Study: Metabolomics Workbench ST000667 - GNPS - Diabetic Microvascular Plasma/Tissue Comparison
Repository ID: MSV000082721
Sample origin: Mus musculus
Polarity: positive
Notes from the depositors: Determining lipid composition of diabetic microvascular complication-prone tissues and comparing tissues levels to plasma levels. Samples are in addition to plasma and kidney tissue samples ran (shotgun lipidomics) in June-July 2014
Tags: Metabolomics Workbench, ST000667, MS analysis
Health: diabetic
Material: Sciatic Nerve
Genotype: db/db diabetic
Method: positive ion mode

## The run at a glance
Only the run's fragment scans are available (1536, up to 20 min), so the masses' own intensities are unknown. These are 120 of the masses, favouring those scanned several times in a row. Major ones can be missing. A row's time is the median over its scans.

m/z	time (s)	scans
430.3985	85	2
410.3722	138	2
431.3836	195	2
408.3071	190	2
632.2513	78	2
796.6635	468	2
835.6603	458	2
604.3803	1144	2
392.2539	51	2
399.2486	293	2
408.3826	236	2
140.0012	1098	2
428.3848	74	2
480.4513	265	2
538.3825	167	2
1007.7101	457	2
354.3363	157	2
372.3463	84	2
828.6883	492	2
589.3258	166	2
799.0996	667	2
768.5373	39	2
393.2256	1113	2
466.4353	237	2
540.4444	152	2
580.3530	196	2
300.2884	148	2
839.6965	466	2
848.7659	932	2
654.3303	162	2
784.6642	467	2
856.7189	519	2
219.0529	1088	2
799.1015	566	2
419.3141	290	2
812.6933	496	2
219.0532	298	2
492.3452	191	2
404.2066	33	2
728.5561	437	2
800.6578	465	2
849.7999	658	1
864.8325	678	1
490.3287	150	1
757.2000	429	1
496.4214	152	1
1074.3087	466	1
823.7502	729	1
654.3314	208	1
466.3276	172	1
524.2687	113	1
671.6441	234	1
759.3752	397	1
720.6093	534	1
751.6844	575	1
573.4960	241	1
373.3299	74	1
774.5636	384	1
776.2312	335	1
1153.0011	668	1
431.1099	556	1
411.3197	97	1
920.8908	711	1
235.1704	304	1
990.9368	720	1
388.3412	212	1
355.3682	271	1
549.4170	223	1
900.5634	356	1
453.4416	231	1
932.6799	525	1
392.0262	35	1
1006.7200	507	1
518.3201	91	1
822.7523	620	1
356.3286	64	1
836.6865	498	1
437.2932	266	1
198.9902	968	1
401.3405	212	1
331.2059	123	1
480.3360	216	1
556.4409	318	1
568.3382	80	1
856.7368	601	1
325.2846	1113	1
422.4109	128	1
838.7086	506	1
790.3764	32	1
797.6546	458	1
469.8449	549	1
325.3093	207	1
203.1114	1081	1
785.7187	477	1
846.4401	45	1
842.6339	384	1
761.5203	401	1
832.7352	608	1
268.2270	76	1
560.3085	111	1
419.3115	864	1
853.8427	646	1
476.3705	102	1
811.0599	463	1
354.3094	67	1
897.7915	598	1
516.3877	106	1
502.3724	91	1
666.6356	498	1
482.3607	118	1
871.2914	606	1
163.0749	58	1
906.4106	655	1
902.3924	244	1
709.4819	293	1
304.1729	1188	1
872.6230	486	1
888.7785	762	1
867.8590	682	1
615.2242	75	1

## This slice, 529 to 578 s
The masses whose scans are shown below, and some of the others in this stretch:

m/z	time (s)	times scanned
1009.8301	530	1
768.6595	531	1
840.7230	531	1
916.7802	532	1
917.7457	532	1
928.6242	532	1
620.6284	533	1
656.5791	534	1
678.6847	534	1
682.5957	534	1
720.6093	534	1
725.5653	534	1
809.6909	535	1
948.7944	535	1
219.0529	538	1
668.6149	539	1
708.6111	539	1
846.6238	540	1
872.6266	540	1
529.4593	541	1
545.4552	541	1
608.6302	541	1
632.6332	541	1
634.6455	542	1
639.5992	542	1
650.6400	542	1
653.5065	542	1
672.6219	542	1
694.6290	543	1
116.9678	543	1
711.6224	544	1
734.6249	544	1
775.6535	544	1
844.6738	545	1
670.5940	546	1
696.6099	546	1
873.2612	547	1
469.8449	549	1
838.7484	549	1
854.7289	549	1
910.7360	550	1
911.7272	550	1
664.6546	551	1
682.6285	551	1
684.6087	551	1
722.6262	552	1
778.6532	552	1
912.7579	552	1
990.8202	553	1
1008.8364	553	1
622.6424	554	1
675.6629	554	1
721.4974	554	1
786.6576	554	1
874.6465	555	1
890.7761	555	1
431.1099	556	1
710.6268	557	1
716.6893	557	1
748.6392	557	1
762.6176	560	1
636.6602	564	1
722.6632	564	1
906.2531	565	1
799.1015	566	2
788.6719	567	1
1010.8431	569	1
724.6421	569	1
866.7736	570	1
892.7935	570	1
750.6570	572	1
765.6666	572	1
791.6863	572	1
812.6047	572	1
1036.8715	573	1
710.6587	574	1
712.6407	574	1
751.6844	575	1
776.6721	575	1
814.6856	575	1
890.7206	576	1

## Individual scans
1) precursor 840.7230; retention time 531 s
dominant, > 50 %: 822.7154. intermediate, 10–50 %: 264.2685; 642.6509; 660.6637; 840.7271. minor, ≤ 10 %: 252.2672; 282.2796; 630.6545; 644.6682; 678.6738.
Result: Likely formula C50H97NO8 ([M+H]+, ion C50H98NO8+). Confidence 0.99. Class: Sphingolipids.
Fragment ions: 264.2685 C18H34N+ | 660.6637 C44H86NO2+ | 678.6738 C44H88NO3+ | 822.7154 C50H96NO7+ (loss of H2O) | 840.7271 precursor

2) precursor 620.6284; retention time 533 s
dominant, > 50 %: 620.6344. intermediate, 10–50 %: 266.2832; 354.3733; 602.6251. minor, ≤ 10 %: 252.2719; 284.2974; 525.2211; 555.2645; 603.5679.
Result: The ion is C41H82NO2+. Confidence 1.00.
Fragment ions: 266.2832 C18H36N+ | 354.3733 C23H48NO+ | 602.6251 C41H80NO+ (loss of H2O) | 620.6344 precursor
Possible structures for C41H81NO2 [M+H]+ (probability): CCCCCCCCCCCCCC=CC(O)C(C)NC(=O)CCCCCCCCCCCCCCCCCCCCCC (in silico) 0.21 | not listed 0.79

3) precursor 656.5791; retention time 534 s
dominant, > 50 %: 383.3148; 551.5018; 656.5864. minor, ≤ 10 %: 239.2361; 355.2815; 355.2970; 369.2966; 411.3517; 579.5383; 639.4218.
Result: Likely formula C39H74O6 ([M+NH4]+, ion C39H78NO6+). Confidence 0.99. Class: Glycerolipids.
Fragment ions: 383.3148 C23H43O4+ | 551.5018 C35H67O4+ | 579.5383 C37H71O4+ (loss of C2H7NO2) | 656.5864 precursor

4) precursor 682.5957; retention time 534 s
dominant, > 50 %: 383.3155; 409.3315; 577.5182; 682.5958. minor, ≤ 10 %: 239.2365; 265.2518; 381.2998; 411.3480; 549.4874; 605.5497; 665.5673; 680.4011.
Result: Likely formula C41H76O6 ([M+NH4]+, ion C41H80NO6+). Confidence 0.99. Class: Glycerolipids.
Fragment ions: 381.2998 C23H41O4+ | 383.3155 C23H43O4+ | 409.3315 C25H45O4+ | 577.5182 C37H69O4+ | 682.5958 precursor

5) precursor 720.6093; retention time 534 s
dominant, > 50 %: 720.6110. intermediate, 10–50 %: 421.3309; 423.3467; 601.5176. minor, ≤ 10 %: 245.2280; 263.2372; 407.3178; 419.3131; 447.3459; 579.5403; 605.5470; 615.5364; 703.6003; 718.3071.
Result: Likely formula C44H78O6 ([M+NH4]+, ion C44H82NO6+). Confidence 0.98. Class: Glycerolipids.
Fragment ions: 263.2372 C18H31O+ | 421.3309 C26H45O4+ | 423.3467 C26H47O4+ | 601.5176 C39H69O4+ | 605.5470 C39H73O4+ | 720.6110 precursor

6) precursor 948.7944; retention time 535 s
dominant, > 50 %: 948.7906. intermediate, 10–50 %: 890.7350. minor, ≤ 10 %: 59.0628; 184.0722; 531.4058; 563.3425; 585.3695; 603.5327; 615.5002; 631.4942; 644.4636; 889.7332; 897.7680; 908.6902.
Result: Level 3: TG 58:8 | C61H102O6 | [M+NH4]+. Sum composition; the individual chains are not resolved.
Fragment ions: 531.4058 C33H55O5+ | 603.5327 C39H71O4+ | 615.5002 C39H67O5+ | 631.4942 C39H67O6+ | 889.7332 C58H97O6+ (loss of C3H9N) | 890.7350 C58H98O6+•

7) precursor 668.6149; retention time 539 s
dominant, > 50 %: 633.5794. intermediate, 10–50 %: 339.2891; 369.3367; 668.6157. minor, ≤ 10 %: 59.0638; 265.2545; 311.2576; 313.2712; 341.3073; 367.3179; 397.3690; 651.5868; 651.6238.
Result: diacylglycerol; DG 18:1_20:0; C41H78O5; [M+NH4]+.
Fragment ions: 311.2576 C19H35O3+ | 339.2891 C21H39O3+ | 369.3367 C23H45O3+ | 397.3690 C25H49O3+ | 633.5794 C41H77O4+ (loss of H2O + NH3) | 668.6157 precursor

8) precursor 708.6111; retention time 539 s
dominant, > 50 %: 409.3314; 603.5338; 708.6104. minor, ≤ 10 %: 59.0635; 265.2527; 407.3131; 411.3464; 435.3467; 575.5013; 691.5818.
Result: Likely formula C43H78O6 ([M+NH4]+, ion C43H82NO6+). Confidence 0.98. Class: Glycerolipids.
Fragment ions: 409.3314 C25H45O4+ | 411.3464 C25H47O4+ | 435.3467 C27H47O4+ | 575.5013 C37H67O4+ | 603.5338 C39H71O4+ | 708.6104 precursor

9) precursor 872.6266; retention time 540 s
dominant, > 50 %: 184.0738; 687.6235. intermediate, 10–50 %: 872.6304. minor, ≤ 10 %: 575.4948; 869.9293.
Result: Likely the lipid PS 42:2 (C48H90NO10P, [M+H]+). Confidence 0.90.
Fragment ions: 184.0738 C5H15NO4P+ | 872.6304 precursor

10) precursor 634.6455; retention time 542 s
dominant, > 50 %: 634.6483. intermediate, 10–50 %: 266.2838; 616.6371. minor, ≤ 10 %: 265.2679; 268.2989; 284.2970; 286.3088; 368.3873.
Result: The ion is C42H84NO2+. Confidence 1.00.
Fragment ions: 266.2838 C18H36N+ | 268.2989 C18H38N+ | 284.2970 C18H38NO+ | 368.3873 C24H50NO+ | 616.6371 C42H82NO+ (loss of H2O) | 634.6483 precursor

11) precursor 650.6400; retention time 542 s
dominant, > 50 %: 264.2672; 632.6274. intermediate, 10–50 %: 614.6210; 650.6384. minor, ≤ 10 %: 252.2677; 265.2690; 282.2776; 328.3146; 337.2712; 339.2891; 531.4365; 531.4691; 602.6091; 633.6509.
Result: ceramide; Cer 18:1;O2/24:0; C42H83NO3; [M+H]+.
Fragment ions: 252.2677 C17H34N+ | 264.2672 C18H34N+ | 282.2776 C18H36NO+ | 339.2891 C21H39O3+ | 614.6210 C42H80NO+ (loss of 2 H2O) | 650.6384 precursor

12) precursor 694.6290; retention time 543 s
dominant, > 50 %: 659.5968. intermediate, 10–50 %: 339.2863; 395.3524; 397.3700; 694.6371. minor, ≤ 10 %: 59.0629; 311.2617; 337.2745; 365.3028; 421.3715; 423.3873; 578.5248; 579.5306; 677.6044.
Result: Likely formula C43H80O5 ([M+NH4]+, ion C43H84NO5+). Confidence 0.98. Class: Glycerolipids.
Fragment ions: 337.2745 C21H37O3+ | 395.3524 C25H47O3+ | 397.3700 C25H49O3+ | 659.5968 C43H79O4+ (loss of H2O + NH3) | 677.6044 C43H81O5+ (loss of NH3) | 694.6371 precursor

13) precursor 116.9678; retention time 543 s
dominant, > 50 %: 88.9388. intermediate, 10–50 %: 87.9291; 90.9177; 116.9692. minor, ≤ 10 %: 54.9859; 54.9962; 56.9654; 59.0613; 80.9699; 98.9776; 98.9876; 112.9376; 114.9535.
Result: Reads as inorganic or metal-containing ion. Confidence 0.80.

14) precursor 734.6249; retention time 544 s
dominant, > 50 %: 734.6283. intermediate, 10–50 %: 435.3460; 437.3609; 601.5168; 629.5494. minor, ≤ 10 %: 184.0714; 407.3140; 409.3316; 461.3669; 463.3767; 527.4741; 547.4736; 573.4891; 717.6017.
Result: [M+NH4]+ of TG 42:3, C45H80O6 (rule-based lipid annotation).
Fragment ions: 407.3140 C25H43O4+ | 409.3316 C25H45O4+ | 435.3460 C27H47O4+ | 437.3609 C27H49O4+ | 463.3767 C29H51O4+ | 547.4736 C35H63O4+ | 573.4891 C37H65O4+ | 601.5168 C39H69O4+ | 629.5494 C41H73O4+ | 717.6017 C45H81O6+ (loss of NH3) | 734.6283 precursor

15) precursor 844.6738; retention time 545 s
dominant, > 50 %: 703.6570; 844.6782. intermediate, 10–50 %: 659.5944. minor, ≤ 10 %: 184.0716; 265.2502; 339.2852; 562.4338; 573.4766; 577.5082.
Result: The ion is C48H95NO8P+. Confidence 1.00. Class: Glycerophospholipids.
Fragment ions: 659.5944 C43H79O4+ | 703.6570 C46H87O4+ | 844.6782 precursor

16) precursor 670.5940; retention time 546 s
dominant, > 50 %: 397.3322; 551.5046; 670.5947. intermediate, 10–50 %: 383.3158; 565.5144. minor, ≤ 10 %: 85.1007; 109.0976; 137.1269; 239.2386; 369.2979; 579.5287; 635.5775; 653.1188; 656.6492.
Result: Likely formula C40H76O6 ([M+NH4]+, ion C40H80NO6+). Confidence 0.97. Class: Glycerolipids.
Fragment ions: 239.2386 C16H31O+ | 369.2979 C22H41O4+ | 383.3158 C23H43O4+ | 397.3322 C24H45O4+ | 551.5046 C35H67O4+ | 670.5947 precursor

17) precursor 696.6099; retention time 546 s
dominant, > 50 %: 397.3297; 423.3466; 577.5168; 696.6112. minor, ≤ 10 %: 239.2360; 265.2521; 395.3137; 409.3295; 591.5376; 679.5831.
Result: Likely formula C42H78O6 ([M+NH4]+, ion C42H82NO6+). Confidence 0.98. Class: Glycerolipids.
Fragment ions: 397.3297 C24H45O4+ | 423.3466 C26H47O4+ | 577.5168 C37H69O4+ | 696.6112 precursor

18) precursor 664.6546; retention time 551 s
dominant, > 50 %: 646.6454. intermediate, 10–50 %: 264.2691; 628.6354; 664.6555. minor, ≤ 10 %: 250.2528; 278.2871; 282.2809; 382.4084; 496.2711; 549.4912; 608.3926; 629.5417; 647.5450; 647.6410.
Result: [M+H]+ of Cer 18:1;O2/25:0, C43H85NO3 (rule-based lipid annotation). Double-bond positions are not determined.
Fragment ions: 250.2528 C17H32N+ | 264.2691 C18H34N+ | 282.2809 C18H36NO+ | 664.6555 precursor

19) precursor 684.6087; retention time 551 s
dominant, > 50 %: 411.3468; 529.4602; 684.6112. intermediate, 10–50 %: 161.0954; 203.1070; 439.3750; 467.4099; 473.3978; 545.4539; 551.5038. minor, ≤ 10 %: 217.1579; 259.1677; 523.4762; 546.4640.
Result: Level 3: TG 38:0 | C41H78O6 | [M+NH4]+. Sum composition; the individual chains are not resolved.
Fragment ions: 161.0954 C11H13O+ | 203.1070 C13H15O2+ | 217.1579 C15H21O+ | 411.3468 C25H47O4+ | 467.4099 C29H55O4+ | 523.4762 C33H63O4+ | 551.5038 C35H67O4+ | 684.6112 precursor

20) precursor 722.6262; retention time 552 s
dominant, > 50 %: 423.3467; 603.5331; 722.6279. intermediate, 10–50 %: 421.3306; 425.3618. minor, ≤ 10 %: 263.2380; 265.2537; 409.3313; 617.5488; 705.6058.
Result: Likely formula C44H80O6 ([M+NH4]+, ion C44H84NO6+). Confidence 0.99.
Fragment ions: 421.3306 C26H45O4+ | 423.3467 C26H47O4+ | 425.3618 C26H49O4+ | 603.5331 C39H71O4+ | 722.6279 precursor

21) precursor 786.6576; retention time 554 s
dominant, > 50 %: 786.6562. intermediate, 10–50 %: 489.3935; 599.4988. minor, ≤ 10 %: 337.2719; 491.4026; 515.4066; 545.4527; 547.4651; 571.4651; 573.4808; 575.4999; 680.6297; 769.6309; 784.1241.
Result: Level 3: TG 46:5 | C49H84O6 | [M+NH4]+. Only the total of carbons and double bonds is known.
Fragment ions: 337.2719 C21H37O3+ | 489.3935 C31H53O4+ | 515.4066 C33H55O4+ | 769.6309 C49H85O6+ (loss of NH3) | 786.6562 precursor

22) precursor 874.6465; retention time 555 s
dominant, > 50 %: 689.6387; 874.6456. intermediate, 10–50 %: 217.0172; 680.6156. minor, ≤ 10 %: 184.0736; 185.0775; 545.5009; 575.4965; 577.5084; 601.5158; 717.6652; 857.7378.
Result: Level 3: PS 42:1 | C48H92NO10P | [M+H]+. Sum composition; the individual chains are not resolved.

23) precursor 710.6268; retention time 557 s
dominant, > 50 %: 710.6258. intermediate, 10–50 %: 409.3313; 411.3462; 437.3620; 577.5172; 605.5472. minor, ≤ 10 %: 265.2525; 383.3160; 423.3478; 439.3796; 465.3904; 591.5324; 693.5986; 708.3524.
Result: Level 3: TG 40:1 | C43H80O6 | [M+NH4]+. Sum composition; the individual chains are not resolved.
Fragment ions: 265.2525 C18H33O+ | 409.3313 C25H45O4+ | 411.3462 C25H47O4+ | 423.3478 C26H47O4+ | 437.3620 C27H49O4+ | 577.5172 C37H69O4+ | 591.5324 C38H71O4+ | 605.5472 C39H73O4+ | 710.6258 precursor

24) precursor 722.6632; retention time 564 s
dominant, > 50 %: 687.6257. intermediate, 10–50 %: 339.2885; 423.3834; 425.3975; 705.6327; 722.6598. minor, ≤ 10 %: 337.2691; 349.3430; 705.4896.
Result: Fragments are those of a diacylglycerol. Mass fits DG 42:2, C45H84O5, as [M+NH4]+. Sum composition; the individual chains are not resolved.
Fragment ions: 339.2885 C21H39O3+ | 423.3834 C27H51O3+ | 425.3975 C27H53O3+ | 687.6257 C45H83O4+ (loss of H2O + NH3) | 722.6598 precursor

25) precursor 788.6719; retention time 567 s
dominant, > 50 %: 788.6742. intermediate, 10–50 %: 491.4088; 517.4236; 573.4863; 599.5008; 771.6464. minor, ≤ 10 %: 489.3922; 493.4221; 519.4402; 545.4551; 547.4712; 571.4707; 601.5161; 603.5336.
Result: Level 3: TG 46:4 | C49H86O6 | [M+NH4]+. Only the total of carbons and double bonds is known.
Fragment ions: 489.3922 C31H53O4+ | 491.4088 C31H55O4+ | 517.4236 C33H57O4+ | 519.4402 C33H59O4+ | 545.4551 C35H61O4+ | 547.4712 C35H63O4+ | 571.4707 C37H63O4+ | 573.4863 C37H65O4+ | 599.5008 C39H67O4+ | 601.5161 C39H69O4+ | 603.5336 C39H71O4+ | 771.6464 C49H87O6+ (loss of NH3) | 788.6742 precursor

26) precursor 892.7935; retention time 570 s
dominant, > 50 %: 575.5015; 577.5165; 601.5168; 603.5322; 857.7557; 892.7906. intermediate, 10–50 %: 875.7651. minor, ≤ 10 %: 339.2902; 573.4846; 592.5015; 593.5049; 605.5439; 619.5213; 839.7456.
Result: Likely formula C55H102O7 ([M+NH4]+, ion C55H106NO7+). Confidence 0.99. Class: Glycerolipids.
Fragment ions: 575.5015 C37H67O4+ | 577.5165 C37H69O4+ | 603.5322 C39H71O4+ | 839.7456 C55H99O5+ (loss of 2 H2O + NH3) | 857.7557 C55H101O6+ (loss of H2O + NH3) | 875.7651 C55H103O7+ (loss of NH3) | 892.7906 precursor

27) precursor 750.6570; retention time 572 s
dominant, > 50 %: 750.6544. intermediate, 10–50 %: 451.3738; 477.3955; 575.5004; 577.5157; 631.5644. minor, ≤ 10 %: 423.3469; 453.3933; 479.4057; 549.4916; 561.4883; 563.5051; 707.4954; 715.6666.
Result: [M+NH4]+ of TG 43:2, C46H84O6 (rule-based lipid annotation).
Fragment ions: 423.3469 C26H47O4+ | 453.3933 C28H53O4+ | 477.3955 C30H53O4+ | 549.4916 C35H65O4+ | 561.4883 C36H65O4+ | 563.5051 C36H67O4+ | 575.5004 C37H67O4+ | 631.5644 C41H75O4+ | 750.6544 precursor

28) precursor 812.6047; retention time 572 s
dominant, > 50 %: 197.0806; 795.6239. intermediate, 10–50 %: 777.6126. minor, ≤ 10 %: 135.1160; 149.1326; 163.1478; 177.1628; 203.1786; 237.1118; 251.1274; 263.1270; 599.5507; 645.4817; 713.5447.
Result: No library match. No confident formula. By mass alone: 163.1478 C12H19+, 149.1326 C11H17+.

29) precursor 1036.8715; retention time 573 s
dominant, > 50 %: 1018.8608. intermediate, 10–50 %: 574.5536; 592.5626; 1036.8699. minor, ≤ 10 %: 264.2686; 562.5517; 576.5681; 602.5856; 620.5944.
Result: Likely formula C62H117NO10 ([M+H]+, ion C62H118NO10+). Confidence 0.98. Class: Sphingolipids.
Fragment ions: 574.5536 C38H72NO2+ | 1018.8608 C62H116NO9+ (loss of H2O) | 1036.8699 precursor

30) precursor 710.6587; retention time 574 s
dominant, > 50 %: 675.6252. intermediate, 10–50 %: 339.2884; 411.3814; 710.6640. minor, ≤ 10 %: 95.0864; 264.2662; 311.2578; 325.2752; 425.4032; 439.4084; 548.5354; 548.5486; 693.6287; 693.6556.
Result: Fragments are those of a diacylglycerol. Mass fits DG 18:1_23:0, C44H84O5, as [M+NH4]+. Chain lengths come from the fragments; sn-positions and double-bond positions are open.
Fragment ions: 325.2752 C20H37O3+ | 339.2884 C21H39O3+ | 411.3814 C26H51O3+ | 675.6252 C44H83O4+ (loss of H2O + NH3) | 710.6640 precursor

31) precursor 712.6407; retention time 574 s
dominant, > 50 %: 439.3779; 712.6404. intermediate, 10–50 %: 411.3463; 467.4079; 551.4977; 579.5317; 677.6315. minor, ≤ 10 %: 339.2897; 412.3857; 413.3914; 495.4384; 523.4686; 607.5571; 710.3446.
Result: Level 3: TG 40:0 | C43H82O6 | [M+NH4]+. Sum composition; the individual chains are not resolved.
Fragment ions: 339.2897 C21H39O3+ | 411.3463 C25H47O4+ | 439.3779 C27H51O4+ | 467.4079 C29H55O4+ | 495.4384 C31H59O4+ | 579.5317 C37H71O4+ | 712.6404 precursor

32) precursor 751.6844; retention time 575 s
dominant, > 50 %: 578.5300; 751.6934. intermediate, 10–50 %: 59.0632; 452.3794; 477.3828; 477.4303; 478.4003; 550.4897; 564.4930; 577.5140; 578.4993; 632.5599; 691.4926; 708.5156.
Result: Best ion formula, uncertain: C46H91N2O5+. Another ion of the same compound would help confirm this.

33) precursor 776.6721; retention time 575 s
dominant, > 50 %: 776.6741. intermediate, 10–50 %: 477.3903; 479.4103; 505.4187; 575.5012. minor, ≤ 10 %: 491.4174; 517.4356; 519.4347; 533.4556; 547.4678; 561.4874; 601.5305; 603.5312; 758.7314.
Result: The ion is C48H90NO6+. Confidence 0.97. Class: Glycerolipids.
Fragment ions: 479.4103 C30H55O4+ | 533.4556 C34H61O4+ | 561.4874 C36H65O4+ | 575.5012 C37H67O4+ | 776.6741 precursor

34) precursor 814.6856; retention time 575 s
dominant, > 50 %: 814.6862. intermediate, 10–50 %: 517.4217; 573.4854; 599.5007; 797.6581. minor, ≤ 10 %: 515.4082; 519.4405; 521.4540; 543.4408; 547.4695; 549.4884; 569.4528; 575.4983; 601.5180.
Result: Formula only (level 4): ion C51H92NO6+; adduct uncertain.
Fragment ions: 515.4082 C33H55O4+ | 519.4405 C33H59O4+ | 521.4540 C33H61O4+ | 543.4408 C35H59O4+ | 547.4695 C35H63O4+ | 549.4884 C35H65O4+ | 573.4854 C37H65O4+ | 599.5007 C39H67O4+ | 601.5180 C39H69O4+ | 814.6862 precursor

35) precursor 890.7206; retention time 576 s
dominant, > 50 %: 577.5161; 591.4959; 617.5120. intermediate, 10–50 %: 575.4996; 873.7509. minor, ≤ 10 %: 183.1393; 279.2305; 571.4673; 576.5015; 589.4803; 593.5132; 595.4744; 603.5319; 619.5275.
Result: Best ion formula, uncertain: C57H96NO6+.
Fragment ions: 577.5161 C37H69O4+ | 591.4959 C37H67O5+ | 593.5132 C37H69O5+ | 603.5319 C39H71O4+ | 617.5120 C39H69O5+ | 619.5275 C39H71O5+

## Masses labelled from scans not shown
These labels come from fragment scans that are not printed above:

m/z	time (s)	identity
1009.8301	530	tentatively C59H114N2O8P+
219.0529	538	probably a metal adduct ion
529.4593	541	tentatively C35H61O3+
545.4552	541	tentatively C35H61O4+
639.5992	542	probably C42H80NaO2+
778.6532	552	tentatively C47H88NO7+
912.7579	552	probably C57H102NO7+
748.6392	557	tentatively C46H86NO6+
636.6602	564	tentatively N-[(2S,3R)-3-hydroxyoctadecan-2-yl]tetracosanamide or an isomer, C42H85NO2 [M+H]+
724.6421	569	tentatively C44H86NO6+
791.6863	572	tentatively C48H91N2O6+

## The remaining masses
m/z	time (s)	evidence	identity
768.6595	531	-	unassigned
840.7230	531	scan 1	probably C50H97NO8 [M+H]+
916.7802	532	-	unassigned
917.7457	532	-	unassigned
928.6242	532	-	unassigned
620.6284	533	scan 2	C41H82NO2+
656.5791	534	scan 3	probably C39H74O6 [M+NH4]+
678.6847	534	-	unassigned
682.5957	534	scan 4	probably C41H76O6 [M+NH4]+
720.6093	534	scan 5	probably C44H78O6 [M+NH4]+
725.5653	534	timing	probably [M+Na]+ of the molecule that gives 720.6093 (C44H78O6)
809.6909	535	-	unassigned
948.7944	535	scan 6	TG 58:8, C61H102O6 [M+NH4]+
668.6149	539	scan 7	DG 18:1_20:0, C41H78O5 [M+NH4]+
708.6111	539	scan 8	probably C43H78O6 [M+NH4]+
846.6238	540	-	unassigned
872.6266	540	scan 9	likely PS 42:2, C48H90NO10P [M+H]+
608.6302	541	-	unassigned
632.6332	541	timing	probably [M+H-H2O]+ of the molecule that gives 650.6400 (Cer 18:1;O2/24:0)
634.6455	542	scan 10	C42H84NO2+
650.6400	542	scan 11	Cer 18:1;O2/24:0, C42H83NO3 [M+H]+
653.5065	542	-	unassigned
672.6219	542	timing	probably [M+Na]+ of the molecule that gives 650.6400 (Cer 18:1;O2/24:0)
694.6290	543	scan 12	probably C43H80O5 [M+NH4]+
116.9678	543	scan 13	probably an inorganic or metal-containing ion
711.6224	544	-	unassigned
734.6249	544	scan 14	TG 42:3, C45H80O6 [M+NH4]+
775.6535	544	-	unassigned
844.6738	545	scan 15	C48H95NO8P+
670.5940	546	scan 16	probably C40H76O6 [M+NH4]+
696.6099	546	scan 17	probably C42H78O6 [M+NH4]+
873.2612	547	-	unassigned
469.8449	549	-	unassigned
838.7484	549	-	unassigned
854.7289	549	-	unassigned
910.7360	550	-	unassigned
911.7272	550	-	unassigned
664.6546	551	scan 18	Cer 18:1;O2/25:0, C43H85NO3 [M+H]+
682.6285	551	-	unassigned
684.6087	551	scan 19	TG 38:0, C41H78O6 [M+NH4]+
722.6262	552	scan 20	probably C44H80O6 [M+NH4]+
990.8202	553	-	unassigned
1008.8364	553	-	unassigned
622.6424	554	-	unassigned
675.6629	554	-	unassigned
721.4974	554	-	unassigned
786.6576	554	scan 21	TG 46:5, C49H84O6 [M+NH4]+
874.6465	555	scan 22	PS 42:1, C48H92NO10P [M+H]+
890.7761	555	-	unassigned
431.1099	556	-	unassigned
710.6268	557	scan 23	TG 40:1, C43H80O6 [M+NH4]+
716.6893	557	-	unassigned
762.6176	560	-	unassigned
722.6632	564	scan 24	DG 42:2, C45H84O5 [M+NH4]+
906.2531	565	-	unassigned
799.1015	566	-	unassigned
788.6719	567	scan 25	TG 46:4, C49H86O6 [M+NH4]+
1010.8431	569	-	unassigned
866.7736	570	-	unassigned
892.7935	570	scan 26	probably C55H102O7 [M+NH4]+
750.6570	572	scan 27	TG 43:2, C46H84O6 [M+NH4]+
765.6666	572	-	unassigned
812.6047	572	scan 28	unassigned
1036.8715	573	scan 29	probably C62H117NO10 [M+H]+
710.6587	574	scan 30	DG 18:1_23:0, C44H84O5 [M+NH4]+
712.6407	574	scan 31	TG 40:0, C43H82O6 [M+NH4]+
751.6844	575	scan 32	tentatively C46H91N2O5+
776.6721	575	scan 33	C48H90NO6+
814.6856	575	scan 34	C51H92NO6+
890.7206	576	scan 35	tentatively C57H96NO6+

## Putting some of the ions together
- At 534 s, 2 masses probably come from one molecule, C44H78O6: 720.6093 [M+NH4]+ and 725.5653 [M+Na]+.
- At 542 s, 3 masses probably come from one molecule, Cer 18:1;O2/24:0 (C42H83NO3): 650.6400 [M+H]+, 672.6219 [M+Na]+ and 632.6332 [M+H-H2O]+.